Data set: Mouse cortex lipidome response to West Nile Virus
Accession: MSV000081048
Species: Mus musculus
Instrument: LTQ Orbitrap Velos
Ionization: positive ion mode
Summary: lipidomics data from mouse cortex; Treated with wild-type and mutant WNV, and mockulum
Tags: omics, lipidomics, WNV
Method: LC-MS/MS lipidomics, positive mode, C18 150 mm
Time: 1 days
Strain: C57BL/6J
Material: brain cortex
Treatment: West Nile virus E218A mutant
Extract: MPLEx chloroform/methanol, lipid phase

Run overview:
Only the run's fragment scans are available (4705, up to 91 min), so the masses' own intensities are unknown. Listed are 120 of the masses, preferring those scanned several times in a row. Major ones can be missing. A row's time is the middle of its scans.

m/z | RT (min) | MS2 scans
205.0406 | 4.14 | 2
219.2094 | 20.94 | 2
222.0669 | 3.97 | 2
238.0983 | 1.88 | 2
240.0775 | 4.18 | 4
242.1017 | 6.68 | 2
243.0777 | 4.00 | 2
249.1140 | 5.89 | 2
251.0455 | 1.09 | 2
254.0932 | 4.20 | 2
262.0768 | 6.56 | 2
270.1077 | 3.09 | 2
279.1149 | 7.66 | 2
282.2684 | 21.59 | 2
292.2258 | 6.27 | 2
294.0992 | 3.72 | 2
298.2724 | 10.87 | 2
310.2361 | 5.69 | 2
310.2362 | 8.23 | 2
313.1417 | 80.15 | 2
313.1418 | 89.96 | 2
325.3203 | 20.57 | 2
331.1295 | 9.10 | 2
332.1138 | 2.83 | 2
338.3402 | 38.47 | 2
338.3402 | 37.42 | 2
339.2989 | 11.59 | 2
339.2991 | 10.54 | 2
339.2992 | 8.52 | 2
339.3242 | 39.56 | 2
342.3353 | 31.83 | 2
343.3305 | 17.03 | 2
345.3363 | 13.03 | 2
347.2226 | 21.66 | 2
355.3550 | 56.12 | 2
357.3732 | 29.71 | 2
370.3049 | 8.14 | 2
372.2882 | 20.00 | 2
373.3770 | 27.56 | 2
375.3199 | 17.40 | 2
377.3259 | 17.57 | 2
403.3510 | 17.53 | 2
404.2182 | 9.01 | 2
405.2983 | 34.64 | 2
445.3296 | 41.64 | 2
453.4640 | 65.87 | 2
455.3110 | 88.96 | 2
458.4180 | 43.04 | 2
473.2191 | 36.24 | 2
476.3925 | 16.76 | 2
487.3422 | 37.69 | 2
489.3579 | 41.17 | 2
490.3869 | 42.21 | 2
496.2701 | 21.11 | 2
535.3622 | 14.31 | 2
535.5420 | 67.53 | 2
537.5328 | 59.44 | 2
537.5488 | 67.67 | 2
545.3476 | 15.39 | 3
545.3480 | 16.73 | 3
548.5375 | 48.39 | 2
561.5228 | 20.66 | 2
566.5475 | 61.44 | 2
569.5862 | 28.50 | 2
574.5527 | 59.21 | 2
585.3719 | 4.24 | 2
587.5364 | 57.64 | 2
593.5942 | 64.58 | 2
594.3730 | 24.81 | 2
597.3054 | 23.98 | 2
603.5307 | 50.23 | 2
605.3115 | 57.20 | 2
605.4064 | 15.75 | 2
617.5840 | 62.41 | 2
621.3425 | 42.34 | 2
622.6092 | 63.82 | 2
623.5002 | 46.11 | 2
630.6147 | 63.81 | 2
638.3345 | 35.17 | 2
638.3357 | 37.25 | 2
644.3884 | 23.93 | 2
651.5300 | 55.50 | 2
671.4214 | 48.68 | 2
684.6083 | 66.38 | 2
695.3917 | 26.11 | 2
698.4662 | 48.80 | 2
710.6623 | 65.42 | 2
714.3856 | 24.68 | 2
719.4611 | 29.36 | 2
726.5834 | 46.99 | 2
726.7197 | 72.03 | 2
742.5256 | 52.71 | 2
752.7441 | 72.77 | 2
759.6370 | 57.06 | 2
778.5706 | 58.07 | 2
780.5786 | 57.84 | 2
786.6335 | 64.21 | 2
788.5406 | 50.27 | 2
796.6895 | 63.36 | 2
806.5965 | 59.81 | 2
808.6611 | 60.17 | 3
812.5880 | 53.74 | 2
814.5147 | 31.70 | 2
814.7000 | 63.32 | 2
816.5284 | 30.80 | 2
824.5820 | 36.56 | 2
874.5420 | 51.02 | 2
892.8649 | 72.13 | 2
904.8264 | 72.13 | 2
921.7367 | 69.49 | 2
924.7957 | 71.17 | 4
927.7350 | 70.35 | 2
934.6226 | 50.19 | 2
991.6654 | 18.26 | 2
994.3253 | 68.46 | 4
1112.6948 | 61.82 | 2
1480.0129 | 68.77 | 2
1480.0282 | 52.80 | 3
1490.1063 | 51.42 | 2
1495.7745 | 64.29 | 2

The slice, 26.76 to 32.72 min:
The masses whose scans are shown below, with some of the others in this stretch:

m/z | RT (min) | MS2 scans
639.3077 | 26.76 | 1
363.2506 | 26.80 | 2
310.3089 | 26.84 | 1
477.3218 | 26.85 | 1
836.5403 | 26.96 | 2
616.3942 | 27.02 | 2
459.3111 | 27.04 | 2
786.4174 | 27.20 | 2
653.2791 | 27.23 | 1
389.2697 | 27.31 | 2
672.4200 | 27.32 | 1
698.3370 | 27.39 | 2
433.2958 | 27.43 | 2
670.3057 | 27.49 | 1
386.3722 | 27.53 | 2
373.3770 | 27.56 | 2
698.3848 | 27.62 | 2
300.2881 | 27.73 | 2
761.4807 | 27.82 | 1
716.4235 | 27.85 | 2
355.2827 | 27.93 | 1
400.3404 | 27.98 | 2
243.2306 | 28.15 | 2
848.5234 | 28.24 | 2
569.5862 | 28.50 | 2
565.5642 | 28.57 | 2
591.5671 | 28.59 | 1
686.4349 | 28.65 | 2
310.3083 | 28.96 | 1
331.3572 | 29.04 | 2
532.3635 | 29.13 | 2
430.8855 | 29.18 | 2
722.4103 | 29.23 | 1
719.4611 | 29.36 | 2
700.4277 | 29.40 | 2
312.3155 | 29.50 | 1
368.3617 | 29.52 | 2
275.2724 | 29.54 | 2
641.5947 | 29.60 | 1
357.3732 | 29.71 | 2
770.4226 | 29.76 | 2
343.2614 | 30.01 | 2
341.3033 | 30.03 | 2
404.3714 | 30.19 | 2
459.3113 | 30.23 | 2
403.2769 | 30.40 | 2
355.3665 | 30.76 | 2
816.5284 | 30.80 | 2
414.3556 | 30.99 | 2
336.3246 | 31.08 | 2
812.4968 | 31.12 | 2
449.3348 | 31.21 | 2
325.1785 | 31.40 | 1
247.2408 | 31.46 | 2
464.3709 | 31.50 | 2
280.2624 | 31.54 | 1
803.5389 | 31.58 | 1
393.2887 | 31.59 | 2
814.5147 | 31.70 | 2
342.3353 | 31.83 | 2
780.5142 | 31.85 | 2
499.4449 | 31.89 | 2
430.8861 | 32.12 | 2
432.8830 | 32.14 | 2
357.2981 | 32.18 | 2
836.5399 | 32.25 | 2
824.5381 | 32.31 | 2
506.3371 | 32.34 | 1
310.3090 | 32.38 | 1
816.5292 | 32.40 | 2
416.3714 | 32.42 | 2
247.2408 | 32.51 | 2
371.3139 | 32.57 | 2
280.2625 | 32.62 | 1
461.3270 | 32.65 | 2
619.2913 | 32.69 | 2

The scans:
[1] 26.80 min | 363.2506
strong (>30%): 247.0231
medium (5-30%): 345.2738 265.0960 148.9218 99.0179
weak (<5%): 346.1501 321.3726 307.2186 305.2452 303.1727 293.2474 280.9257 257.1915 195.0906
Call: Ion formula C22H35O4+; adduct and structure open. This scan alone may not settle the call. Much of the strong signal is not assigned to this ion.

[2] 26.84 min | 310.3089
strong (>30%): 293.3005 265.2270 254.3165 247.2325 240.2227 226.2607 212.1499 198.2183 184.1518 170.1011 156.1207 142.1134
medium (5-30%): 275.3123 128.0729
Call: Ion formula C20H40NO+; adduct and structure open. This scan alone may not settle the call. Much of the strong signal is not assigned to this ion.

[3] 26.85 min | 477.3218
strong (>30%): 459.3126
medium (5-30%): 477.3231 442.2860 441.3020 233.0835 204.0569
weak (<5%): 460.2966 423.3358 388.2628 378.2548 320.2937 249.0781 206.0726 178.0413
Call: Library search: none. Formula candidates: C28H46ClN2O2+, score 0.63; C26H45N4O2S+, score 0.23. If right, neutral C28H45ClN2O2, [M+H]+. Assuming C28H46ClN2O2+: assigned ions: 459.3126 C28H44ClN2O+, 442.2860 C28H41ClNO+, 441.3020 C28H42ClN2+, 233.0835 C13H14ClN2+, 204.0569 C12H11ClN+, 178.0413 C10H9ClN+. Precursor loses H2O to 459.3126, 2 H2O to 441.3020.

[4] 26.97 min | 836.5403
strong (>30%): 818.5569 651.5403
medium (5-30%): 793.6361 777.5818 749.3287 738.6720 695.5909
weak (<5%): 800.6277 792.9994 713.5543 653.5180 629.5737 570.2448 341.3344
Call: Tentative composition C46H79NO10P+.

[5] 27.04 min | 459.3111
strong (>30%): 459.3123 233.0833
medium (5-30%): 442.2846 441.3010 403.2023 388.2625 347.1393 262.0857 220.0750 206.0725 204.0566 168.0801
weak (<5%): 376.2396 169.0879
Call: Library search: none. Formula candidates: C28H44ClN2O+, score 0.34. Precursor loses NH3 to 442.2846, H2O to 441.3010.

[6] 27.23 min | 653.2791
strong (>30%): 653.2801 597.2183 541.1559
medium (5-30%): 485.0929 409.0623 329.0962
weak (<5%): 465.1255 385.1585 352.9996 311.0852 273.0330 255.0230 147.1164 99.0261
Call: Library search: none. Formula candidates: C36H42N2NaO8+, score 0.13. Precursor loses C4H8 to 597.2183.

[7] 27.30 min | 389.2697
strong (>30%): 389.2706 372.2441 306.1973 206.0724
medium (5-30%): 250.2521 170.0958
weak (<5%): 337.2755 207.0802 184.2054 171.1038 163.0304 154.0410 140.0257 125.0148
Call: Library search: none. Formula candidates: C24H38ClN2+, score 0.41. Precursor loses NH3 to 372.2441. Fragments with one fitting formula: 170.0958 C12H12N+.

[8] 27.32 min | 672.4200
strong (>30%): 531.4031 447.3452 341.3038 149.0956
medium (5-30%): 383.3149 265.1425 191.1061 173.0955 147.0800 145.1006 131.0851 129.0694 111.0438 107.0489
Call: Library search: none. Formula candidates: C35H63NO9P+, score 0.60. Assuming C35H63NO9P+: peaks explained: 531.4031 C33H55O5+, 447.3452 C28H47O4+, 383.3149 C23H43O4+, 341.3038 C21H41O3+, 265.1425 C15H21O4+, 191.1061 C12H15O2+, 173.0955 C12H13O+, 149.0956 C10H13O+, 147.0800 C10H11O+, 145.1006 C11H13+, 131.0851 C10H11+, 129.0694 C10H9+, 111.0438 C6H7O2+, 107.0489 C7H7O+. Precursor loses C2H8NO4P to 531.4031.

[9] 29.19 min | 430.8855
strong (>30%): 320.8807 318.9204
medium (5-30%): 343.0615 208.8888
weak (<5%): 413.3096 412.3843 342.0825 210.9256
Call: Reads as inorganic or metal-containing ion.

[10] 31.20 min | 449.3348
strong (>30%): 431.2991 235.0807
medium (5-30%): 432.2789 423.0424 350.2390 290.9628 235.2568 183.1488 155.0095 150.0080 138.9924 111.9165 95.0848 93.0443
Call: Tentative composition C26H45N2O4+. This scan alone may not settle the call.

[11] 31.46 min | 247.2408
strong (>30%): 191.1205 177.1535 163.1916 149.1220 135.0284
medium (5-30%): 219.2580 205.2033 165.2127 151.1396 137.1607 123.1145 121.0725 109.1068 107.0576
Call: Ion formula C18H31+; adduct and structure open. This scan alone may not settle the call. Much of the strong signal is not assigned to this ion.

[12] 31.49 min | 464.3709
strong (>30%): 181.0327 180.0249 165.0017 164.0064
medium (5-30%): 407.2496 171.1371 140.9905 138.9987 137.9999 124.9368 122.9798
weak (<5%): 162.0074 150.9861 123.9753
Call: Tentative composition C28H50NO4+. This scan alone may not settle the call. Much of the strong signal is not assigned to this ion.

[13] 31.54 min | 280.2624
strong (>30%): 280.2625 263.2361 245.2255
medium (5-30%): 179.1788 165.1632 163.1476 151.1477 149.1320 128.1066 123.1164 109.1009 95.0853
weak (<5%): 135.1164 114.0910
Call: Ion formula C18H34NO+; adduct and structure open. Class: Fatty Acyls.
Peak formulas, by exact mass: 95.0853: C7H11+ | 109.1009: C8H13+ | 114.0910: C6H12NO+ | 123.1164: C9H15+ | 128.1066: C7H14NO+ | 135.1164: C10H15+ | 149.1320: C11H17+ | 151.1477: C11H19+ | 163.1476: C12H19+ | 165.1632: C12H21+ | 179.1788: C13H23+ | 245.2255: C18H29+ | 263.2361: C18H31O+ | 280.2625: C18H34NO+ precursor

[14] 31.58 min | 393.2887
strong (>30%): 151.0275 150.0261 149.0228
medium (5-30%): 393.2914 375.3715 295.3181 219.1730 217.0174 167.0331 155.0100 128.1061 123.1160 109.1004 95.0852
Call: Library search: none. No formula scored well. Fragments with one fitting formula: 123.1160 C9H15+, 109.1004 C8H13+, 95.0852 C7H11+.

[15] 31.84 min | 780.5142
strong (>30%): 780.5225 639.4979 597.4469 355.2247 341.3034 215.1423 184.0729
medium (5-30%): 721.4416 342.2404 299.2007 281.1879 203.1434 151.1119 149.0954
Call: Tentative composition C43H75NO9P+.
Peak formulas, by exact mass: 149.0954: C10H13O+ | 151.1119: C10H15O+ | 184.0729: C5H15NO4P+ | 203.1434: C14H19O+ | 215.1423: C15H19O+ | 299.2007: C20H27O2+ | 341.3034: C21H41O3+ | 639.4979: C41H67O5+ | 721.4416: C40H66O9P+ | 780.5225: C43H75NO9P+ precursor

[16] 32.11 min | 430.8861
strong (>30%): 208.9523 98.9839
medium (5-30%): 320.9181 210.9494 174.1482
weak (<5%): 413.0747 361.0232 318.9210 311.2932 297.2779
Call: Reads as inorganic or metal-containing ion.

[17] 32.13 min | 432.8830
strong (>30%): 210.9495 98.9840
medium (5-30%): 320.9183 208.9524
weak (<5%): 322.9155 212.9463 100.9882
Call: Reads as inorganic or metal-containing ion.

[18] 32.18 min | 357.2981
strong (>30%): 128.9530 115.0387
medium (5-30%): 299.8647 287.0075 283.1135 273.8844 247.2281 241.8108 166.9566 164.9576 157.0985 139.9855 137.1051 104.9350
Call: C21H41O4+; most likely C21H40O4 as [M+H]+. No structure assigned. Much of the strong signal is not assigned to this ion.

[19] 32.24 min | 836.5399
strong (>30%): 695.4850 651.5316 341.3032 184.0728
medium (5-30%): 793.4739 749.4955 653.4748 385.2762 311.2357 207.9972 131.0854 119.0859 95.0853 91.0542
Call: PS 40:6, C46H78NO10P, [M+H]+; phosphatidylserine by its class-specific fragments. Only the total of carbons and double bonds is known.
Peak formulas, by exact mass: 91.0542: C7H7+ | 95.0853: C7H11+ | 119.0859: C9H11+ | 131.0854: C10H11+ | 311.2357: C22H31O+ | 341.3032: C21H41O3+

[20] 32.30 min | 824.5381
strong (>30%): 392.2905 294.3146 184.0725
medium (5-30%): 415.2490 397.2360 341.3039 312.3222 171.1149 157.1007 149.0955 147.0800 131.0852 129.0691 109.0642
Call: Ion formula C45H79NO10P+; adduct and structure open. Class: Glycerophospholipids.
Peak formulas, by exact mass: 109.0642: C7H9O+ | 129.0691: C10H9+ | 131.0852: C10H11+ | 147.0800: C10H11O+ | 149.0955: C10H13O+ | 157.1007: C12H13+ | 184.0725: C5H15NO4P+ | 294.3146: C20H40N+ | 341.3039: C21H41O3+ | 392.2905: C20H43NO4P+ | 397.2360: C25H33O4+

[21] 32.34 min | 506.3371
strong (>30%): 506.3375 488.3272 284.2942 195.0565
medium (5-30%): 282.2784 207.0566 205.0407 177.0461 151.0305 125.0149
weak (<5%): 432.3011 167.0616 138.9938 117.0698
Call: Tentative composition C30H49ClNO3+.
Peak formulas, by exact mass: 125.0149: C7H6Cl+ | 151.0305: C9H8Cl+ | 177.0461: C11H10Cl+ | 195.0565: C11H12ClO+ | 205.0407: C12H10ClO+ | 207.0566: C12H12ClO+ | 282.2784: C18H36NO+ | 284.2942: C18H38NO+ | 432.3011: C27H43ClNO+ | 488.3272: C30H47ClNO2+ | 506.3375: C30H49ClNO3+ precursor

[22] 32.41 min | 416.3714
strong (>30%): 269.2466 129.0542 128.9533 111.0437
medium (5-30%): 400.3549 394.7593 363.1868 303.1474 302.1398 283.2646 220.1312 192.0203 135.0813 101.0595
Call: Tentative composition C24H50NO4+.

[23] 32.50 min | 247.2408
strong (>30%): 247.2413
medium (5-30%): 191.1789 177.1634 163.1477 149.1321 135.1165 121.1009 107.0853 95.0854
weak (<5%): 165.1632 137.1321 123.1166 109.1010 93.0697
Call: Ion formula C18H31+; adduct and structure open.
Peak formulas, by exact mass: 93.0697: C7H9+ | 95.0854: C7H11+ | 107.0853: C8H11+ | 109.1010: C8H13+ | 121.1009: C9H13+ | 123.1166: C9H15+ | 135.1165: C10H15+ | 137.1321: C10H17+ | 149.1321: C11H17+ | 163.1477: C12H19+ | 165.1632: C12H21+ | 177.1634: C13H21+ | 191.1789: C14H23+ | 247.2413: C18H31+ precursor

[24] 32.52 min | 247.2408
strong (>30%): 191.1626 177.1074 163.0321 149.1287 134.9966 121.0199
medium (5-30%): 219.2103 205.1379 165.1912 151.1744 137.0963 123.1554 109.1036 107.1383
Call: Ion formula C18H31+; adduct and structure open. This scan alone may not settle the call. Much of the strong signal is not assigned to this ion.

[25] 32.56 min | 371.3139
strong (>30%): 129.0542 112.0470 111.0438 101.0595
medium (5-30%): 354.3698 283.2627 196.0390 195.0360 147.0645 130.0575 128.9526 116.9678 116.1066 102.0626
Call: [M+H]+ of C22H42O4; best candidate, uncertain: Di(2-ethylhexyl) adipate, CCCCC(CC)COC(=O)CCCCC(=O)OCC(CC)CCCC. Class: Fatty Acyls.
Peak formulas, by exact mass: 101.0595: C5H9O2+ | 111.0438: C6H7O2+ | 129.0542: C6H9O3+ | 147.0645: C6H11O4+ | 283.2627: C18H35O2+
Structure candidates for C22H42O4 [M+H]+, most likely first: Di(2-ethylhexyl) adipate, CCCCC(CC)COC(=O)CCCCC(=O)OCC(CC)CCCC 69% | Dioctyl adipate, CCCCCCCCOC(=O)CCCCC(=O)OCCCCCCCC 8% | something else 23%

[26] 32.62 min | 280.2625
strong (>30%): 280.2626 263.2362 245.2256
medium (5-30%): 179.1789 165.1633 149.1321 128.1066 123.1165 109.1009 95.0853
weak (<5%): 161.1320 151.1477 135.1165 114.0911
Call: Ion formula C18H34NO+; adduct and structure open. Class: Fatty Acyls.
Peak formulas, by exact mass: 95.0853: C7H11+ | 109.1009: C8H13+ | 114.0911: C6H12NO+ | 123.1165: C9H15+ | 128.1066: C7H14NO+ | 135.1165: C10H15+ | 149.1321: C11H17+ | 151.1477: C11H19+ | 165.1633: C12H21+ | 179.1789: C13H23+ | 245.2256: C18H29+ | 263.2362: C18H31O+ | 280.2626: C18H34NO+ precursor

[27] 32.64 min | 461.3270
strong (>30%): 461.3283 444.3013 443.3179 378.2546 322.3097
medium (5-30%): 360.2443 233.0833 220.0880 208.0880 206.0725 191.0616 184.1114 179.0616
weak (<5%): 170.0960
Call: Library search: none. Formula candidates: C28H46ClN2O+, score 0.58. If right, neutral C28H45ClN2O, [M+H]+. Assuming C28H46ClN2O+: fragment formulas: 444.3013 C28H43ClNO+, 443.3179 C28H44ClN2+, 378.2546 C23H37ClNO+, 360.2443 C23H35ClN+, 322.3097 C21H40NO+, 233.0833 C13H14ClN2+, 220.0880 C13H15ClN+, 208.0880 C12H15ClN+, 206.0725 C12H13ClN+, 191.0616 C12H12Cl+, 184.1114 C13H14N+, 179.0616 C11H12Cl+. Precursor loses NH3 to 444.3013, H2O to 443.3179.

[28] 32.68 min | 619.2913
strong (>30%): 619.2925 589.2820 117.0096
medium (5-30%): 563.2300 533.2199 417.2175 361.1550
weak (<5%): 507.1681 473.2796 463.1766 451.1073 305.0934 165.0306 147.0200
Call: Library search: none. Formula candidates: C33H49O7P2+, score 0.24. Precursor loses CH2O to 589.2820, C4H8 to 563.2300.

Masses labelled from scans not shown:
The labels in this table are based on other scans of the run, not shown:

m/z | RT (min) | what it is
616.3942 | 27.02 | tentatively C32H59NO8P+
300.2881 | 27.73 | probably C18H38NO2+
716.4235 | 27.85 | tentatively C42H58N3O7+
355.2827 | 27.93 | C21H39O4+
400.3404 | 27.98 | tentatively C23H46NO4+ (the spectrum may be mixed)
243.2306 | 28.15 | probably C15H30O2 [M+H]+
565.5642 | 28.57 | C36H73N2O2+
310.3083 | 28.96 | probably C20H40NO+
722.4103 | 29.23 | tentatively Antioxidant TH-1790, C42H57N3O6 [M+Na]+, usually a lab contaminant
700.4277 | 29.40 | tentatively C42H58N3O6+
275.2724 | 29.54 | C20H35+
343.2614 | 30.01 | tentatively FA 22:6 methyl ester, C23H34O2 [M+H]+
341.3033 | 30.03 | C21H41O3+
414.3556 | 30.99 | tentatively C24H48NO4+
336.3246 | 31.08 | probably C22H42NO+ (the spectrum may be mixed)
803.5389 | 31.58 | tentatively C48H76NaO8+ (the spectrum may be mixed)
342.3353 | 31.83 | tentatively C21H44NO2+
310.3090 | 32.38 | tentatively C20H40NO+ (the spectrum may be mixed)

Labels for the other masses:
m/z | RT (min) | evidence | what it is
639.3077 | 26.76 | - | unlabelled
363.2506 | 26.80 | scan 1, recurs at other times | probably C22H35O4+ (the spectrum may be mixed) (perhaps background, or a peak's tail)
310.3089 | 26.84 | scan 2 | probably C20H40NO+ (the spectrum may be mixed)
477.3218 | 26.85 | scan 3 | unlabelled
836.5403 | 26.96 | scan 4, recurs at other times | tentatively C46H79NO10P+ (perhaps background, or a peak's tail)
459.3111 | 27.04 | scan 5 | unlabelled
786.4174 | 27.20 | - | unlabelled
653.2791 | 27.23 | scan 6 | unlabelled
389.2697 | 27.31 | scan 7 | unlabelled
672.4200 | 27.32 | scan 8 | unlabelled
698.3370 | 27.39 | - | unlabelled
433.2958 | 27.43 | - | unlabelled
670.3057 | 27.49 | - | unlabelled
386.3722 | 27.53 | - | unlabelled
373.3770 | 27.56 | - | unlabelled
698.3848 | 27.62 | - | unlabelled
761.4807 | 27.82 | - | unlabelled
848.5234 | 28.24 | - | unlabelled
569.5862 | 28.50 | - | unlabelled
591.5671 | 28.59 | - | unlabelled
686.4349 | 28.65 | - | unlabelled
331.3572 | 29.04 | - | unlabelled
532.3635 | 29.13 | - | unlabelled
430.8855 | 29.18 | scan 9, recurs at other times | probably an inorganic or metal-containing ion (perhaps background, or a peak's tail)
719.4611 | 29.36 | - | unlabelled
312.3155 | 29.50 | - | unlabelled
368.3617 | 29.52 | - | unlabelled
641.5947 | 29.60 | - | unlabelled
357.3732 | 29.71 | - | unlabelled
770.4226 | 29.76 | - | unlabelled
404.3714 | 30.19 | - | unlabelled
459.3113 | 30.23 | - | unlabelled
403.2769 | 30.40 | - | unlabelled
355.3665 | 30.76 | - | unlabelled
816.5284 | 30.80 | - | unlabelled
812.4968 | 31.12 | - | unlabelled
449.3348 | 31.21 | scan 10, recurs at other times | tentatively C26H45N2O4+ (perhaps background, or a peak's tail)
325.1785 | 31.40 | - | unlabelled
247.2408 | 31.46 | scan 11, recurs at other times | probably C18H31+ (the spectrum may be mixed) (perhaps background, or a peak's tail)
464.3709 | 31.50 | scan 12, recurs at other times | tentatively C28H50NO4+ (the spectrum may be mixed) (perhaps background, or a peak's tail)
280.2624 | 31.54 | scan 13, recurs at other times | C18H34NO+ (perhaps background, or a peak's tail)
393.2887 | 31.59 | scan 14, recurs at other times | unlabelled (perhaps background, or a peak's tail)
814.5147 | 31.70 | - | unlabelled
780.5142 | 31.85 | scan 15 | tentatively C43H75NO9P+
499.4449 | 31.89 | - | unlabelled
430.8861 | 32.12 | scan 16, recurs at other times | probably an inorganic or metal-containing ion (perhaps background, or a peak's tail)
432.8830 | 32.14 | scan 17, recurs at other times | probably an inorganic or metal-containing ion (perhaps background, or a peak's tail)
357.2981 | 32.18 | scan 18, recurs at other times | probably C21H40O4 [M+H]+ (the spectrum may be mixed) (perhaps background, or a peak's tail)
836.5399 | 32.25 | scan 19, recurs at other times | PS 40:6, C46H78NO10P [M+H]+ (perhaps background, or a peak's tail)
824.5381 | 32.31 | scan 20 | C45H79NO10P+
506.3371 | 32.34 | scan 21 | tentatively C30H49ClNO3+
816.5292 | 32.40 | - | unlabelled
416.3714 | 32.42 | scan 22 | tentatively C24H50NO4+
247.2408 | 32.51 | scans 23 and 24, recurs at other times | C18H31+ (perhaps background, or a peak's tail)
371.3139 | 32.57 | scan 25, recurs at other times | tentatively Di(2-ethylhexyl) adipate, C22H42O4 [M+H]+, usually a lab contaminant (perhaps background, or a peak's tail)
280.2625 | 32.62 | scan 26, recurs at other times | C18H34NO+ (perhaps background, or a peak's tail)
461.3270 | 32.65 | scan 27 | unlabelled
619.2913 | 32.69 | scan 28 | unlabelled